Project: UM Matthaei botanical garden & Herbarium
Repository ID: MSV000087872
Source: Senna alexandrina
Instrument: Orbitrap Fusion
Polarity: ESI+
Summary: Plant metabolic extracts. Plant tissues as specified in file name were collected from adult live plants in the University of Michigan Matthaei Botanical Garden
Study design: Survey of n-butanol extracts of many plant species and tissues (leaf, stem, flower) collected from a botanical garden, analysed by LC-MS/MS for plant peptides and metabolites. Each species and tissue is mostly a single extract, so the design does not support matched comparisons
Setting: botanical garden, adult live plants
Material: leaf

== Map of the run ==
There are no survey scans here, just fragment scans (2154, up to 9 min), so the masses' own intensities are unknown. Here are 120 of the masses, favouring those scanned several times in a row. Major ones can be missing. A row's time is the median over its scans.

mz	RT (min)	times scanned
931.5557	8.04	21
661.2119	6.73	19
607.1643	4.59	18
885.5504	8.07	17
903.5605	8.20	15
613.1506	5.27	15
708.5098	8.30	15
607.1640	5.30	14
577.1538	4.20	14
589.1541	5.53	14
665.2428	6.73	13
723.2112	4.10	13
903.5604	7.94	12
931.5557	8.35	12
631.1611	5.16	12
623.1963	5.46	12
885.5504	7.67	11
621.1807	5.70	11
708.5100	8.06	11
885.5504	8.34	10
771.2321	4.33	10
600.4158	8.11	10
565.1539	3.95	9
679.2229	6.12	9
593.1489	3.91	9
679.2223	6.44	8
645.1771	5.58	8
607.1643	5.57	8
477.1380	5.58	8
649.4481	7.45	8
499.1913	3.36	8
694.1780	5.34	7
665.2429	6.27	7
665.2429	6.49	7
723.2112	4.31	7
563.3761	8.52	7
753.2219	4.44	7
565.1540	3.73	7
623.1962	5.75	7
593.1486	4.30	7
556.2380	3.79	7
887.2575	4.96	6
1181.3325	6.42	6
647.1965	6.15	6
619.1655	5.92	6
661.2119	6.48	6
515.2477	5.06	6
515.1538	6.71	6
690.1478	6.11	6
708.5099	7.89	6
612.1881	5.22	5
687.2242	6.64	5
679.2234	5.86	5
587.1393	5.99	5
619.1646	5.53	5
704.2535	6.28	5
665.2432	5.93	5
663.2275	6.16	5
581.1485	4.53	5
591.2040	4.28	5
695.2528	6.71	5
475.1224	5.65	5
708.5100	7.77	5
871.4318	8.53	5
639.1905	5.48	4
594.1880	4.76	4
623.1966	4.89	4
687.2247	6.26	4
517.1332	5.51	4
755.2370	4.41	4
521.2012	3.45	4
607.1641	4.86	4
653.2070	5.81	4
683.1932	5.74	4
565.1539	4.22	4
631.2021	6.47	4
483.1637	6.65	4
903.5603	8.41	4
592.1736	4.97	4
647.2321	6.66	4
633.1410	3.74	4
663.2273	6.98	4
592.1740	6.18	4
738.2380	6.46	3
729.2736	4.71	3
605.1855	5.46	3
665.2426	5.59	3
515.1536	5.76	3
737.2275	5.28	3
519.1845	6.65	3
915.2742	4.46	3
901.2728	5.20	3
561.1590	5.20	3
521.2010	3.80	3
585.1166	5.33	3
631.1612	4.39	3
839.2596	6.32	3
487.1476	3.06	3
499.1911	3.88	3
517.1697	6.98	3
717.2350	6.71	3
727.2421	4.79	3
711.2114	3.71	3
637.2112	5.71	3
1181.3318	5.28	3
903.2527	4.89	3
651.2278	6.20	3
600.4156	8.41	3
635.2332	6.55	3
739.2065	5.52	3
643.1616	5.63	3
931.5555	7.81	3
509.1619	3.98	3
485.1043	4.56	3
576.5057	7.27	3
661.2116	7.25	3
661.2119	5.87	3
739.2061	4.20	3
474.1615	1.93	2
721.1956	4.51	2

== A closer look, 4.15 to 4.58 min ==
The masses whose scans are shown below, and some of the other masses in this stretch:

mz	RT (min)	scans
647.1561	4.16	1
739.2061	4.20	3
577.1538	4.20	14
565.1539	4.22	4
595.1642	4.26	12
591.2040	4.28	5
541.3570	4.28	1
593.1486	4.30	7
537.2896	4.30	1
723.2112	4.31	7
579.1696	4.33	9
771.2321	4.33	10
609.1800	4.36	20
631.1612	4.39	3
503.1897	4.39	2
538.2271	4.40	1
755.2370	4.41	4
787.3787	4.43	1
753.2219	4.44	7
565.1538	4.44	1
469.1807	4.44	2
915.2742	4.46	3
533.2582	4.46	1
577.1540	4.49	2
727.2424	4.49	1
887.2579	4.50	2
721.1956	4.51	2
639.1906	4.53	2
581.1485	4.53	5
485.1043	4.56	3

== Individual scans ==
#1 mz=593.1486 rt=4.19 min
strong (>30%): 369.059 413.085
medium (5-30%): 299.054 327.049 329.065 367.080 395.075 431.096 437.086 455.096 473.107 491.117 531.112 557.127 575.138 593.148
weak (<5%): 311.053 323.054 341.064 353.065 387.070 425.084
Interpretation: Likely formula C27H28O15 ([M+H]+, ion C27H29O15+). Likely class: Flavonoids.
Annotated peaks: 299.054: C16H11O6+ | 323.054: C18H11O6+ | 327.049: C17H11O7+ | 329.065: C17H13O7+ | 341.064: C18H13O7+ | 353.065: C19H13O7+ | 367.080: C20H15O7+ | 369.059: C19H13O8+ | 387.070: C19H15O9+ | 395.075: C21H15O8+ | 413.085: C21H17O9+ | 431.096: C21H19O10+ | 455.096: C23H19O10+ | 473.107: C23H21O11+ | 491.117: C23H23O12+ | 531.112: C25H23O13+ (C2H6O2 lost) | 557.127: C27H25O13+ (2 H2O lost) | 575.138: C27H27O14+ (H2O lost) | 593.148: C27H29O15+ precursor

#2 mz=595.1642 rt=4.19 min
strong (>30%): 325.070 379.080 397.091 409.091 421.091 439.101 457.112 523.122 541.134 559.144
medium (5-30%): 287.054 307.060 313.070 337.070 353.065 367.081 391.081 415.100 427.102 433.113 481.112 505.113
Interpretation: The ion is C27H31O15+.
Annotated peaks: 287.054: C15H11O6+ | 307.060: C18H11O5+ | 325.070: C18H13O6+ | 337.070: C19H13O6+ | 353.065: C19H13O7+ | 367.081: C20H15O7+ | 397.091: C21H17O8+ | 427.102: C22H19O9+ | 433.113: C21H21O10+ | 457.112: C23H21O10+ | 481.112: C25H21O10+ | 505.113: C27H21O10+ | 523.122: C27H23O11+ | 541.134: C27H25O12+ (3 H2O lost) | 559.144: C27H27O13+ (2 H2O lost)

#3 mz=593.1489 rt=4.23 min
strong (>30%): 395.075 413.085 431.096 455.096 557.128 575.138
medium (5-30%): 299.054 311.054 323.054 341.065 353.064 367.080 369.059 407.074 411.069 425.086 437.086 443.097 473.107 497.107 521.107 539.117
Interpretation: Likely formula C27H28O15 ([M+H]+, ion C27H29O15+).
Annotated peaks: 299.054: C16H11O6+ | 323.054: C18H11O6+ | 341.065: C18H13O7+ | 353.064: C19H13O7+ | 367.080: C20H15O7+ | 369.059: C19H13O8+ | 395.075: C21H15O8+ | 413.085: C21H17O9+ | 425.086: C22H17O9+ | 431.096: C21H19O10+ | 443.097: C22H19O10+ | 455.096: C23H19O10+ | 473.107: C23H21O11+ | 497.107: C25H21O11+ | 521.107: C27H21O11+ | 539.117: C27H23O12+ (3 H2O lost) | 557.128: C27H25O13+ (2 H2O lost) | 575.138: C27H27O14+ (H2O lost)

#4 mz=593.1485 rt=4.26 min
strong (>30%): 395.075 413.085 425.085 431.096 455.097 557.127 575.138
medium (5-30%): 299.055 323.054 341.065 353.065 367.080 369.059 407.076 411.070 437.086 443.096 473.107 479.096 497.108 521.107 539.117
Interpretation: Likely formula C27H28O15 ([M+H]+, ion C27H29O15+).
Annotated peaks: 299.055: C16H11O6+ | 323.054: C18H11O6+ | 341.065: C18H13O7+ | 353.065: C19H13O7+ | 367.080: C20H15O7+ | 369.059: C19H13O8+ | 395.075: C21H15O8+ | 411.070: C21H15O9+ | 413.085: C21H17O9+ | 425.085: C22H17O9+ | 431.096: C21H19O10+ | 443.096: C22H19O10+ | 455.097: C23H19O10+ | 473.107: C23H21O11+ | 479.096: C25H19O10+ | 497.108: C25H21O11+ | 521.107: C27H21O11+ | 539.117: C27H23O12+ (3 H2O lost) | 557.127: C27H25O13+ (2 H2O lost) | 575.138: C27H27O14+ (H2O lost)

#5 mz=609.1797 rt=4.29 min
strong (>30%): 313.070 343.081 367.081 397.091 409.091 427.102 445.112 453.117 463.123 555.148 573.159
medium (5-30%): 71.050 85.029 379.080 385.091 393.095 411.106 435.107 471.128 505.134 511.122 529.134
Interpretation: Likely formula C28H32O15 ([M+H]+, ion C28H33O15+). Likely class: Flavonoids.
Annotated peaks: 71.050: C4H7O+ | 85.029: C4H5O2+ | 343.081: C18H15O7+ | 367.081: C20H15O7+ | 385.091: C20H17O8+ | 397.091: C21H17O8+ | 411.106: C22H19O8+ | 427.102: C22H19O9+ | 445.112: C22H21O10+ | 463.123: C22H23O11+ | 471.128: C24H23O10+ | 505.134: C24H25O12+ | 511.122: C26H23O11+ | 529.134: C26H25O12+ | 555.148: C28H27O12+ (3 H2O lost) | 573.159: C28H29O13+ (2 H2O lost)

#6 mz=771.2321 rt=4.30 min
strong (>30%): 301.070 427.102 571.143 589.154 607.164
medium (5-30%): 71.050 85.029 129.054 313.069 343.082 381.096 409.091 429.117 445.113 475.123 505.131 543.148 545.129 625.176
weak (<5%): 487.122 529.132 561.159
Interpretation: Likely formula C34H42O20 ([M+H]+, ion C34H43O20+). Likely class: Flavonoids.
Annotated peaks: 71.050: C4H7O+ | 85.029: C4H5O2+ | 129.054: C6H9O3+ | 301.070: C16H13O6+ | 343.082: C18H15O7+ | 381.096: C21H17O7+ | 409.091: C22H17O8+ | 427.102: C22H19O9+ | 429.117: C22H21O9+ | 445.113: C22H21O10+ | 475.123: C23H23O11+ | 487.122: C24H23O11+ | 529.132: C26H25O12+ | 543.148: C27H27O12+ | 545.129: C26H25O13+ | 561.159: C27H29O13+ | 589.154: C28H29O14+ | 607.164: C28H31O15+ | 625.176: C28H33O16+

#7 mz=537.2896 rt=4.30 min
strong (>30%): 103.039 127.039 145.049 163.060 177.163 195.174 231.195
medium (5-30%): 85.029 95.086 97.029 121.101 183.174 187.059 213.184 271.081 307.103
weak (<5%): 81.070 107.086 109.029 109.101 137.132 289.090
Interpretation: The ion is C25H45O12+.
Annotated peaks: 81.070: C6H9+ | 85.029: C4H5O2+ | 95.086: C7H11+ | 97.029: C5H5O2+ | 103.039: C4H7O3+ | 121.101: C9H13+ | 127.039: C6H7O3+ | 145.049: C6H9O4+ | 163.060: C6H11O5+ | 177.163: C13H21+ | 183.174: C12H23O+ | 187.059: C8H11O5+ | 195.174: C13H23O+ | 213.184: C13H25O2+ | 231.195: C13H27O3+ | 271.081: C12H15O7+ | 307.103: C12H19O9+

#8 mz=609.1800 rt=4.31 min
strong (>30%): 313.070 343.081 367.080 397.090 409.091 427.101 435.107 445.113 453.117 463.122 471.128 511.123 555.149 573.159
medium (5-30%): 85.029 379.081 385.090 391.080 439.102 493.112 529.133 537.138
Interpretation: Likely formula C28H32O15 ([M+H]+, ion C28H33O15+). This scan alone may not settle the call.
Annotated peaks: 85.029: C4H5O2+ | 343.081: C18H15O7+ | 367.080: C20H15O7+ | 385.090: C20H17O8+ | 397.090: C21H17O8+ | 427.101: C22H19O9+ | 445.113: C22H21O10+ | 463.122: C22H23O11+ | 471.128: C24H23O10+ | 493.112: C26H21O10+ | 511.123: C26H23O11+ | 529.133: C26H25O12+ | 537.138: C28H25O11+ | 555.149: C28H27O12+ (3 H2O lost) | 573.159: C28H29O13+ (2 H2O lost)

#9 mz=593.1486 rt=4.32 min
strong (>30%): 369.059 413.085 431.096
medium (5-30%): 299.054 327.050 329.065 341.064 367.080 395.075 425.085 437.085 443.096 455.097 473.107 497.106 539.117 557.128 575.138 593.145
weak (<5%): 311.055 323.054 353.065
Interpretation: Likely formula C27H28O15 ([M+H]+, ion C27H29O15+). Likely class: Flavonoids.
Annotated peaks: 299.054: C16H11O6+ | 311.055: C17H11O6+ | 323.054: C18H11O6+ | 327.050: C17H11O7+ | 329.065: C17H13O7+ | 341.064: C18H13O7+ | 353.065: C19H13O7+ | 367.080: C20H15O7+ | 369.059: C19H13O8+ | 395.075: C21H15O8+ | 413.085: C21H17O9+ | 425.085: C22H17O9+ | 431.096: C21H19O10+ | 443.096: C22H19O10+ | 455.097: C23H19O10+ | 473.107: C23H21O11+ | 497.106: C25H21O11+ | 539.117: C27H23O12+ (3 H2O lost) | 557.128: C27H25O13+ (2 H2O lost) | 575.138: C27H27O14+ (H2O lost) | 593.145: C27H29O15+ precursor

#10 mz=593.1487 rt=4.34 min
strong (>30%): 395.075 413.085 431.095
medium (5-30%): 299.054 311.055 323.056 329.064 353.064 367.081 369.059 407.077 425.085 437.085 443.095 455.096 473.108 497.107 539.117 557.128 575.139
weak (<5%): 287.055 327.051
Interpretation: Likely formula C27H28O15 ([M+H]+, ion C27H29O15+). Likely class: Flavonoids.
Annotated peaks: 287.055: C15H11O6+ | 299.054: C16H11O6+ | 311.055: C17H11O6+ | 323.056: C18H11O6+ | 327.051: C17H11O7+ | 329.064: C17H13O7+ | 367.081: C20H15O7+ | 395.075: C21H15O8+ | 413.085: C21H17O9+ | 425.085: C22H17O9+ | 431.095: C21H19O10+ | 455.096: C23H19O10+ | 473.108: C23H21O11+ | 497.107: C25H21O11+ | 539.117: C27H23O12+ (3 H2O lost) | 557.128: C27H25O13+ (2 H2O lost) | 575.139: C27H27O14+ (H2O lost)

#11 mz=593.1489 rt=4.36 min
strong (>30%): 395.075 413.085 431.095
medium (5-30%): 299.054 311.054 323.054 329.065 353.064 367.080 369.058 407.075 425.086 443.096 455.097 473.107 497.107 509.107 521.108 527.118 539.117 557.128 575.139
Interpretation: Likely formula C27H28O15 ([M+H]+, ion C27H29O15+). Likely class: Flavonoids.
Annotated peaks: 299.054: C16H11O6+ | 323.054: C18H11O6+ | 329.065: C17H13O7+ | 353.064: C19H13O7+ | 367.080: C20H15O7+ | 395.075: C21H15O8+ | 425.086: C22H17O9+ | 443.096: C22H19O10+ | 455.097: C23H19O10+ | 473.107: C23H21O11+ | 497.107: C25H21O11+ | 509.107: C26H21O11+ | 521.108: C27H21O11+ | 527.118: C26H23O12+ | 539.117: C27H23O12+ (3 H2O lost) | 557.128: C27H25O13+ (2 H2O lost) | 575.139: C27H27O14+ (H2O lost)

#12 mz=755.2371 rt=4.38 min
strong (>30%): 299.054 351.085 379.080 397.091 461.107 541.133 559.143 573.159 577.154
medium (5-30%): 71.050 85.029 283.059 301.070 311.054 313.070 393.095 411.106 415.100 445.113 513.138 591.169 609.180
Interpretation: [M+H]+ of C34H42O19; a weak lead is COc1cc2oc(-c3ccc(OC4OC(CO)C(O)C(O)C4O)cc3)cc(=O)c2c(O)c1C1OC(CO)C(O)C(O)C1OC1OC(C)C(O)C(O)C1O or something close to it.
Annotated peaks: 71.050: C4H7O+ | 85.029: C4H5O2+ | 283.059: C16H11O5+ | 299.054: C16H11O6+ | 301.070: C16H13O6+ | 311.054: C17H11O6+ | 351.085: C20H15O6+ | 379.080: C21H15O7+ | 393.095: C22H17O7+ | 397.091: C21H17O8+ | 411.106: C22H19O8+ | 445.113: C22H21O10+ | 461.107: C22H21O11+ | 513.138: C26H25O11+ | 559.143: C27H27O13+ | 573.159: C28H29O13+ | 577.154: C27H29O14+ | 591.169: C28H31O14+ | 609.180: C28H33O15+

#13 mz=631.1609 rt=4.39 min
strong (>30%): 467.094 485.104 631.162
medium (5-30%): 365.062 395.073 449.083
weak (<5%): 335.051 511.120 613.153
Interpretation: [M+Na]+ of C28H32O15; a weak lead is COc1cc(-c2cc(=O)c3c(O)c(C4OC(CO)C(O)C(O)C4OC4OC(C)C(O)C(O)C4O)c(O)cc3o2)ccc1O or something close to it. Likely class: Flavonoids.
Possible structures for C28H32O15 [M+Na]+ (probability): COc1cc(-c2cc(=O)c3c(O)c(C4OC(CO)C(O)C(O)C4OC4OC(C)C(O)C(O)C4O)c(O)cc3o2)ccc1O: 0.10 | something else: 0.90
Annotated peaks: 365.062: C18H14NaO7+ | 395.073: C19H16NaO8+ | 449.083: C22H18NaO9+ | 467.094: C22H20NaO10+ | 485.104: C22H22NaO11+ | 511.120: C24H24NaO11+ | 631.162: C28H32NaO15+ precursor

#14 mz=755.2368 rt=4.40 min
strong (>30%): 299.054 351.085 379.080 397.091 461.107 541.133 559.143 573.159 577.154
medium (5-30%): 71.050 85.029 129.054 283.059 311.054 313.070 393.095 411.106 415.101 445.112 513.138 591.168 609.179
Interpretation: [M+H]+ of C34H42O19; a weak lead is COc1cc2oc(-c3ccc(OC4OC(CO)C(O)C(O)C4O)cc3)cc(=O)c2c(O)c1C1OC(CO)C(O)C(O)C1OC1OC(C)C(O)C(O)C1O or something close to it.
Annotated peaks: 71.050: C4H7O+ | 85.029: C4H5O2+ | 129.054: C6H9O3+ | 283.059: C16H11O5+ | 299.054: C16H11O6+ | 311.054: C17H11O6+ | 351.085: C20H15O6+ | 379.080: C21H15O7+ | 393.095: C22H17O7+ | 397.091: C21H17O8+ | 411.106: C22H19O8+ | 415.101: C21H19O9+ | 445.112: C22H21O10+ | 461.107: C22H21O11+ | 513.138: C26H25O11+ | 559.143: C27H27O13+ | 573.159: C28H29O13+ | 577.154: C27H29O14+ | 609.179: C28H33O15+

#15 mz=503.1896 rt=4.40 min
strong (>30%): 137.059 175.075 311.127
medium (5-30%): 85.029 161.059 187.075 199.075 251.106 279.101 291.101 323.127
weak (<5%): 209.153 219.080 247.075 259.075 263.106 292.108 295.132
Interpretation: The ion is C26H31O10+.
Annotated peaks: 85.029: C4H5O2+ | 137.059: C8H9O2+ | 161.059: C10H9O2+ | 175.075: C11H11O2+ | 187.075: C12H11O2+ | 199.075: C13H11O2+ | 247.075: C17H11O2+ | 251.106: C17H15O2+ | 263.106: C18H15O2+ | 279.101: C18H15O3+ | 291.101: C19H15O3+ | 311.127: C19H19O4+ | 323.127: C20H19O4+

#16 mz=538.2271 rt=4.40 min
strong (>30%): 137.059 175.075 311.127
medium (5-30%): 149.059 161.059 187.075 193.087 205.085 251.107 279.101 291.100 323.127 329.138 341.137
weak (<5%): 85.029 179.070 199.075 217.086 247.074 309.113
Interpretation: Level 2: Dehydrodiconiferyl alcohol 4-O-beta-D-glucopyranoside | C26H32O11 | [M+NH4]+ | COc1cc(C2Oc3c(OC)cc(C=CCO)cc3C2CO)ccc1OC1OC(CO)C(O)C(O)C1O A positional isomer or stereoisomer could give the same spectrum. Belongs to Phenylpropanoids and polyketides > 2-arylbenzofuran flavonoids.
Annotated peaks: 85.029: C4H5O2+ | 137.059: C8H9O2+ | 149.059: C9H9O2+ | 161.059: C10H9O2+ | 175.075: C11H11O2+ | 187.075: C12H11O2+ | 193.087: C11H13O3+ | 199.075: C13H11O2+ | 205.085: C12H13O3+ | 217.086: C13H13O3+ | 247.074: C17H11O2+ | 251.107: C17H15O2+ | 279.101: C18H15O3+ | 311.127: C19H19O4+ | 329.138: C19H21O5+ | 341.137: C20H21O5+

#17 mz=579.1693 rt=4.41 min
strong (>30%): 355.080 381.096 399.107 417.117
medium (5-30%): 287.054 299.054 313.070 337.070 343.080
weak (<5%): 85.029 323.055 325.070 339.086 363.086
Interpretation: [M+H]+ of C27H30O14; a weak lead is Farobin a, CC1OC(c2c(OC3OC(CO)C(O)C(O)C3O)cc3oc(-c4ccc(O)c(O)c4)cc(=O)c3c2O)CC(O)C1O or something close to it. Likely class: Flavonoids.
Annotated peaks: 287.054: C15H11O6+ | 299.054: C16H11O6+ | 325.070: C18H13O6+ | 337.070: C19H13O6+ | 343.080: C18H15O7+ | 355.080: C19H15O7+ | 381.096: C21H17O7+ | 399.107: C21H19O8+ | 417.117: C21H21O9+

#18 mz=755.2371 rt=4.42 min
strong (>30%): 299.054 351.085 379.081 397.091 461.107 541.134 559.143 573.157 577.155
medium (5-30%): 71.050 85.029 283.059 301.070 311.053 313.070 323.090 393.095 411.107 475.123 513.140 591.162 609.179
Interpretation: [M+H]+ of C34H42O19; a weak lead is COc1cc2oc(-c3ccc(OC4OC(CO)C(O)C(O)C4O)cc3)cc(=O)c2c(O)c1C1OC(CO)C(O)C(O)C1OC1OC(C)C(O)C(O)C1O or something close to it.
Annotated peaks: 71.050: C4H7O+ | 85.029: C4H5O2+ | 283.059: C16H11O5+ | 299.054: C16H11O6+ | 301.070: C16H13O6+ | 323.090: C19H15O5+ | 351.085: C20H15O6+ | 379.081: C21H15O7+ | 397.091: C21H17O8+ | 411.107: C22H19O8+ | 461.107: C22H21O11+ | 475.123: C23H23O11+ | 513.140: C26H25O11+ | 559.143: C27H27O13+ | 577.155: C27H29O14+

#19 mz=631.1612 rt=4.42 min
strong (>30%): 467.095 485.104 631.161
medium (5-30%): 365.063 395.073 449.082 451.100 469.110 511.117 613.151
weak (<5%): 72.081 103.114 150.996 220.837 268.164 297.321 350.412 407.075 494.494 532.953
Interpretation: [M+Na]+ of C28H32O15; a weak lead is COc1cc(-c2cc(=O)c3c(O)c(C4OC(CO)C(O)C(O)C4OC4OC(C)C(O)C(O)C4O)c(O)cc3o2)ccc1O or something close to it. Likely class: Flavonoids.
Annotated peaks: 365.063: C18H14NaO7+ | 395.073: C19H16NaO8+ | 407.075: C20H16NaO8+ | 451.100: C22H20NaO9+ | 467.095: C22H20NaO10+ | 469.110: C22H22NaO10+ | 485.104: C22H22NaO11+ | 613.151: C28H30NaO14+ (H2O lost) | 631.161: C28H32NaO15+ precursor

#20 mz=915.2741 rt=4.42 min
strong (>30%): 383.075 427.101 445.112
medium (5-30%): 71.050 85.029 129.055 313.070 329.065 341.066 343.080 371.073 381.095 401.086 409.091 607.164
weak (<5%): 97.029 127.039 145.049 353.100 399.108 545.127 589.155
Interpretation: Likely formula C40H50O24 ([M+H]+, ion C40H51O24+). Likely class: Flavonoids.
Annotated peaks: 71.050: C4H7O+ | 85.029: C4H5O2+ | 129.055: C6H9O3+ | 329.065: C17H13O7+ | 341.066: C18H13O7+ | 343.080: C18H15O7+ | 381.095: C21H17O7+ | 383.075: C20H15O8+ | 399.108: C21H19O8+ | 401.086: C20H17O9+ | 409.091: C22H17O8+ | 427.101: C22H19O9+ | 445.112: C22H21O10+ | 589.155: C28H29O14+ | 607.164: C28H31O15+

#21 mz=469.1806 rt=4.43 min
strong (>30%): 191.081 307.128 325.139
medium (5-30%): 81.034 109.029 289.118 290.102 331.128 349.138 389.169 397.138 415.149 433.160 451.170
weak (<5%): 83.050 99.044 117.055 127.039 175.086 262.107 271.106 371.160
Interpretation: Ion formula probably C21H29N2O10+.
Annotated peaks: 81.034: C5H5O+ | 83.050: C5H7O+ | 109.029: C6H5O2+ | 191.081: C10H11N2O2+ | 289.118: C15H17N2O4+ | 290.102: C15H16NO5+ | 307.128: C15H19N2O5+ | 325.139: C15H21N2O6+ | 331.128: C17H19N2O5+ | 349.138: C17H21N2O6+ | 389.169: C20H25N2O6+ (CH4O4 lost) | 397.138: C21H21N2O6+ | 415.149: C21H23N2O7+ (3 H2O lost) | 433.160: C21H25N2O8+ (2 H2O lost) | 451.170: C21H27N2O9+ (H2O lost)

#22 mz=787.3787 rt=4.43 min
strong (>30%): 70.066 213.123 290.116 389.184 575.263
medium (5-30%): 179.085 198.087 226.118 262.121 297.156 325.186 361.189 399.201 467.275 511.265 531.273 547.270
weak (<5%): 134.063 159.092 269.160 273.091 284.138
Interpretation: Ion formula probably C37H55N8O9S+.
Annotated peaks: 70.066: C4H8N+ | 159.092: C10H11N2+ | 179.085: C6H15N2O2S+ | 198.087: C8H12N3O3+ | 213.123: C10H17N2O3+ | 226.118: C10H16N3O3+ | 262.121: C10H20N3O3S+ | 284.138: C8H22N5O4S+

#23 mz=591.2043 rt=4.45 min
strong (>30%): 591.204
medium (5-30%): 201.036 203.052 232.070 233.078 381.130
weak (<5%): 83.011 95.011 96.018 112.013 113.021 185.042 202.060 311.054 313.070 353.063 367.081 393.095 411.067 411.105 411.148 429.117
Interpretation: Likely formula C27H36O13 ([M+Na]+, ion C27H36NaO13+).
Possible structures for C27H36O13 [M+Na]+ (probability): Guaiacylglycerol beta-sinapyl ether 7-O-glucoside, COc1cc(C(OC2OC(CO)C(O)C(O)C2O)C(CO)Oc2c(OC)cc(C=CCO)cc2OC)ccc1O: 0.46 | COc1cc(C=CCO)ccc1OC(CO)C(OC1OC(CO)C(O)C(O)C1O)c1cc(OC)c(O)c(OC)c1: 0.13 | Citrusin B, COc1cc(C(O)C(CO)Oc2c(OC)cc(C=CCO)cc2OC)ccc1OC1OC(CO)C(O)C(O)C1O: 0.06 | something else: 0.35
Annotated peaks: 95.011: C3H4NaO2+ | 113.021: C3H6NaO3+ | 185.042: C6H10NaO5+ | 201.036: C6H10NaO6+ | 203.052: C6H12NaO6+ | 232.070: C11H13NaO4+• | 233.078: C11H14NaO4+ | 367.081: C18H16NaO7+ | 381.130: C20H22NaO6+ | 411.105: C20H20NaO8+ | 411.148: C14H28NaO12+ | 591.204: C27H36NaO13+ precursor

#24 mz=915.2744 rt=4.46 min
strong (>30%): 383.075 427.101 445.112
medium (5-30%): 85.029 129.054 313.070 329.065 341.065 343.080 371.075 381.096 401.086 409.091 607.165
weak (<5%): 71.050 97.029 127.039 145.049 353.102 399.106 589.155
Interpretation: Likely formula C40H50O24 ([M+H]+, ion C40H51O24+). Likely class: Flavonoids.
Annotated peaks: 71.050: C4H7O+ | 85.029: C4H5O2+ | 129.054: C6H9O3+ | 145.049: C6H9O4+ | 329.065: C17H13O7+ | 341.065: C18H13O7+ | 343.080: C18H15O7+ | 371.075: C19H15O8+ | 381.096: C21H17O7+ | 383.075: C20H15O8+ | 399.106: C21H19O8+ | 401.086: C20H17O9+ | 409.091: C22H17O8+ | 427.101: C22H19O9+ | 445.112: C22H21O10+ | 607.165: C28H31O15+

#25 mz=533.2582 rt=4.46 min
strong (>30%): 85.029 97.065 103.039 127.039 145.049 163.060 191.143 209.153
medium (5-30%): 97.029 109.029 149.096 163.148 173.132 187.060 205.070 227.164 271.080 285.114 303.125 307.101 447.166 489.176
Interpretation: Likely formula C25H40O12 ([M+H]+, ion C25H41O12+). Likely class: Saccharolipids.
Annotated peaks: 85.029: C4H5O2+ | 97.029: C5H5O2+ | 97.065: C6H9O+ | 103.039: C4H7O3+ | 109.029: C6H5O2+ | 127.039: C6H7O3+ | 145.049: C6H9O4+ | 149.096: C10H13O+ | 163.060: C6H11O5+ | 163.148: C12H19+ | 173.132: C13H17+ | 187.060: C8H11O5+ | 191.143: C13H19O+ | 205.070: C8H13O6+ | 209.153: C13H21O2+ | 227.164: C13H23O3+ | 271.080: C12H15O7+ | 307.101: C12H19O9+

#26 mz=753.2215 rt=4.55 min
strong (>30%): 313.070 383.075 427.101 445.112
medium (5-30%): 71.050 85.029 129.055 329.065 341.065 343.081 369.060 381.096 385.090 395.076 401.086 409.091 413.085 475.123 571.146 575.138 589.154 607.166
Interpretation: Likely formula C34H40O19 ([M+H]+, ion C34H41O19+). Likely class: Flavonoids.
Annotated peaks: 71.050: C4H7O+ | 85.029: C4H5O2+ | 129.055: C6H9O3+ | 329.065: C17H13O7+ | 341.065: C18H13O7+ | 343.081: C18H15O7+ | 369.060: C19H13O8+ | 381.096: C21H17O7+ | 383.075: C20H15O8+ | 395.076: C21H15O8+ | 401.086: C20H17O9+ | 409.091: C22H17O8+ | 413.085: C21H17O9+ | 427.101: C22H19O9+ | 445.112: C22H21O10+ | 475.123: C23H23O11+ | 571.146: C28H27O13+ | 575.138: C27H27O14+ | 589.154: C28H29O14+ | 607.166: C28H31O15+

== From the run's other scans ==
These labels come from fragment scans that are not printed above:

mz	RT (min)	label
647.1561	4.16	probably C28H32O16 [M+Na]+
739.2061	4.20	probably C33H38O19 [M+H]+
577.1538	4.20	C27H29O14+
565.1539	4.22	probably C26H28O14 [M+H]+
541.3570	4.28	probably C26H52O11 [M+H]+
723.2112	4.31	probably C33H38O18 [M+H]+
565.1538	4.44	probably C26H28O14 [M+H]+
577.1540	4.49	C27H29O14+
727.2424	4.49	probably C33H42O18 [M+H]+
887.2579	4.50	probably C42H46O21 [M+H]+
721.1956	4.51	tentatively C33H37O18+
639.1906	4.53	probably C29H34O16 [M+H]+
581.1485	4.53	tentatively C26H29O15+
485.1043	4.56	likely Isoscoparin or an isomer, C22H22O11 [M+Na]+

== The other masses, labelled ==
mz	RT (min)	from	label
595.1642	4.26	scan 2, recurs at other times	C27H31O15+ (perhaps background, or a peak's tail)
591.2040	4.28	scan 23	probably C27H36O13 [M+Na]+
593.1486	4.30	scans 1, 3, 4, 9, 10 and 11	probably C27H28O15 [M+H]+
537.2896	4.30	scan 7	C25H45O12+
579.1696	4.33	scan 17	tentatively Farobin a or an isomer, C27H30O14 [M+H]+
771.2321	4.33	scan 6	probably C34H42O20 [M+H]+
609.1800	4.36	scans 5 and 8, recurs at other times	probably C28H32O15 [M+H]+ (perhaps background, or a peak's tail)
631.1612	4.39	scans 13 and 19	tentatively COc1cc(-c2cc(=O)c3c(O)c(C4OC(CO)C(O)C(O)C4OC4OC(C)C(O)C(O)C4O)c(O)cc3o2)ccc1O or an isomer, C28H32O15 [M+Na]+
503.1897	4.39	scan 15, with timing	probably [M+H-H2O]+ of the molecule that gives 538.2271 (C26H32O11)
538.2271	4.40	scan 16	putatively Dehydrodiconiferyl alcohol 4-O-beta-D-glucopyranoside or an isomer, C26H32O11 [M+NH4]+
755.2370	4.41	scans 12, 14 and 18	tentatively COc1cc2oc(-c3ccc(OC4OC(CO)C(O)C(O)C4O)cc3)cc(=O)c2c(O)c1C1OC(CO)C(O)C(O)C1OC1OC(C)C(O)C(O)C1O or an isomer, C34H42O19 [M+H]+
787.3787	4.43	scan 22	tentatively C37H55N8O9S+
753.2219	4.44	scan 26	probably C34H40O19 [M+H]+
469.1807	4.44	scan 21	tentatively C21H29N2O10+
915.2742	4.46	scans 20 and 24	probably C40H50O24 [M+H]+
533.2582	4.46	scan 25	probably C25H40O12 [M+H]+

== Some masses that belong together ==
- At 4.40 min, 2 masses probably come from one molecule, putatively Dehydrodiconiferyl alcohol 4-O-beta-D-glucopyranoside or an isomer (C26H32O11): 538.2271 [M+NH4]+ and 503.1897 [M+H-H2O]+.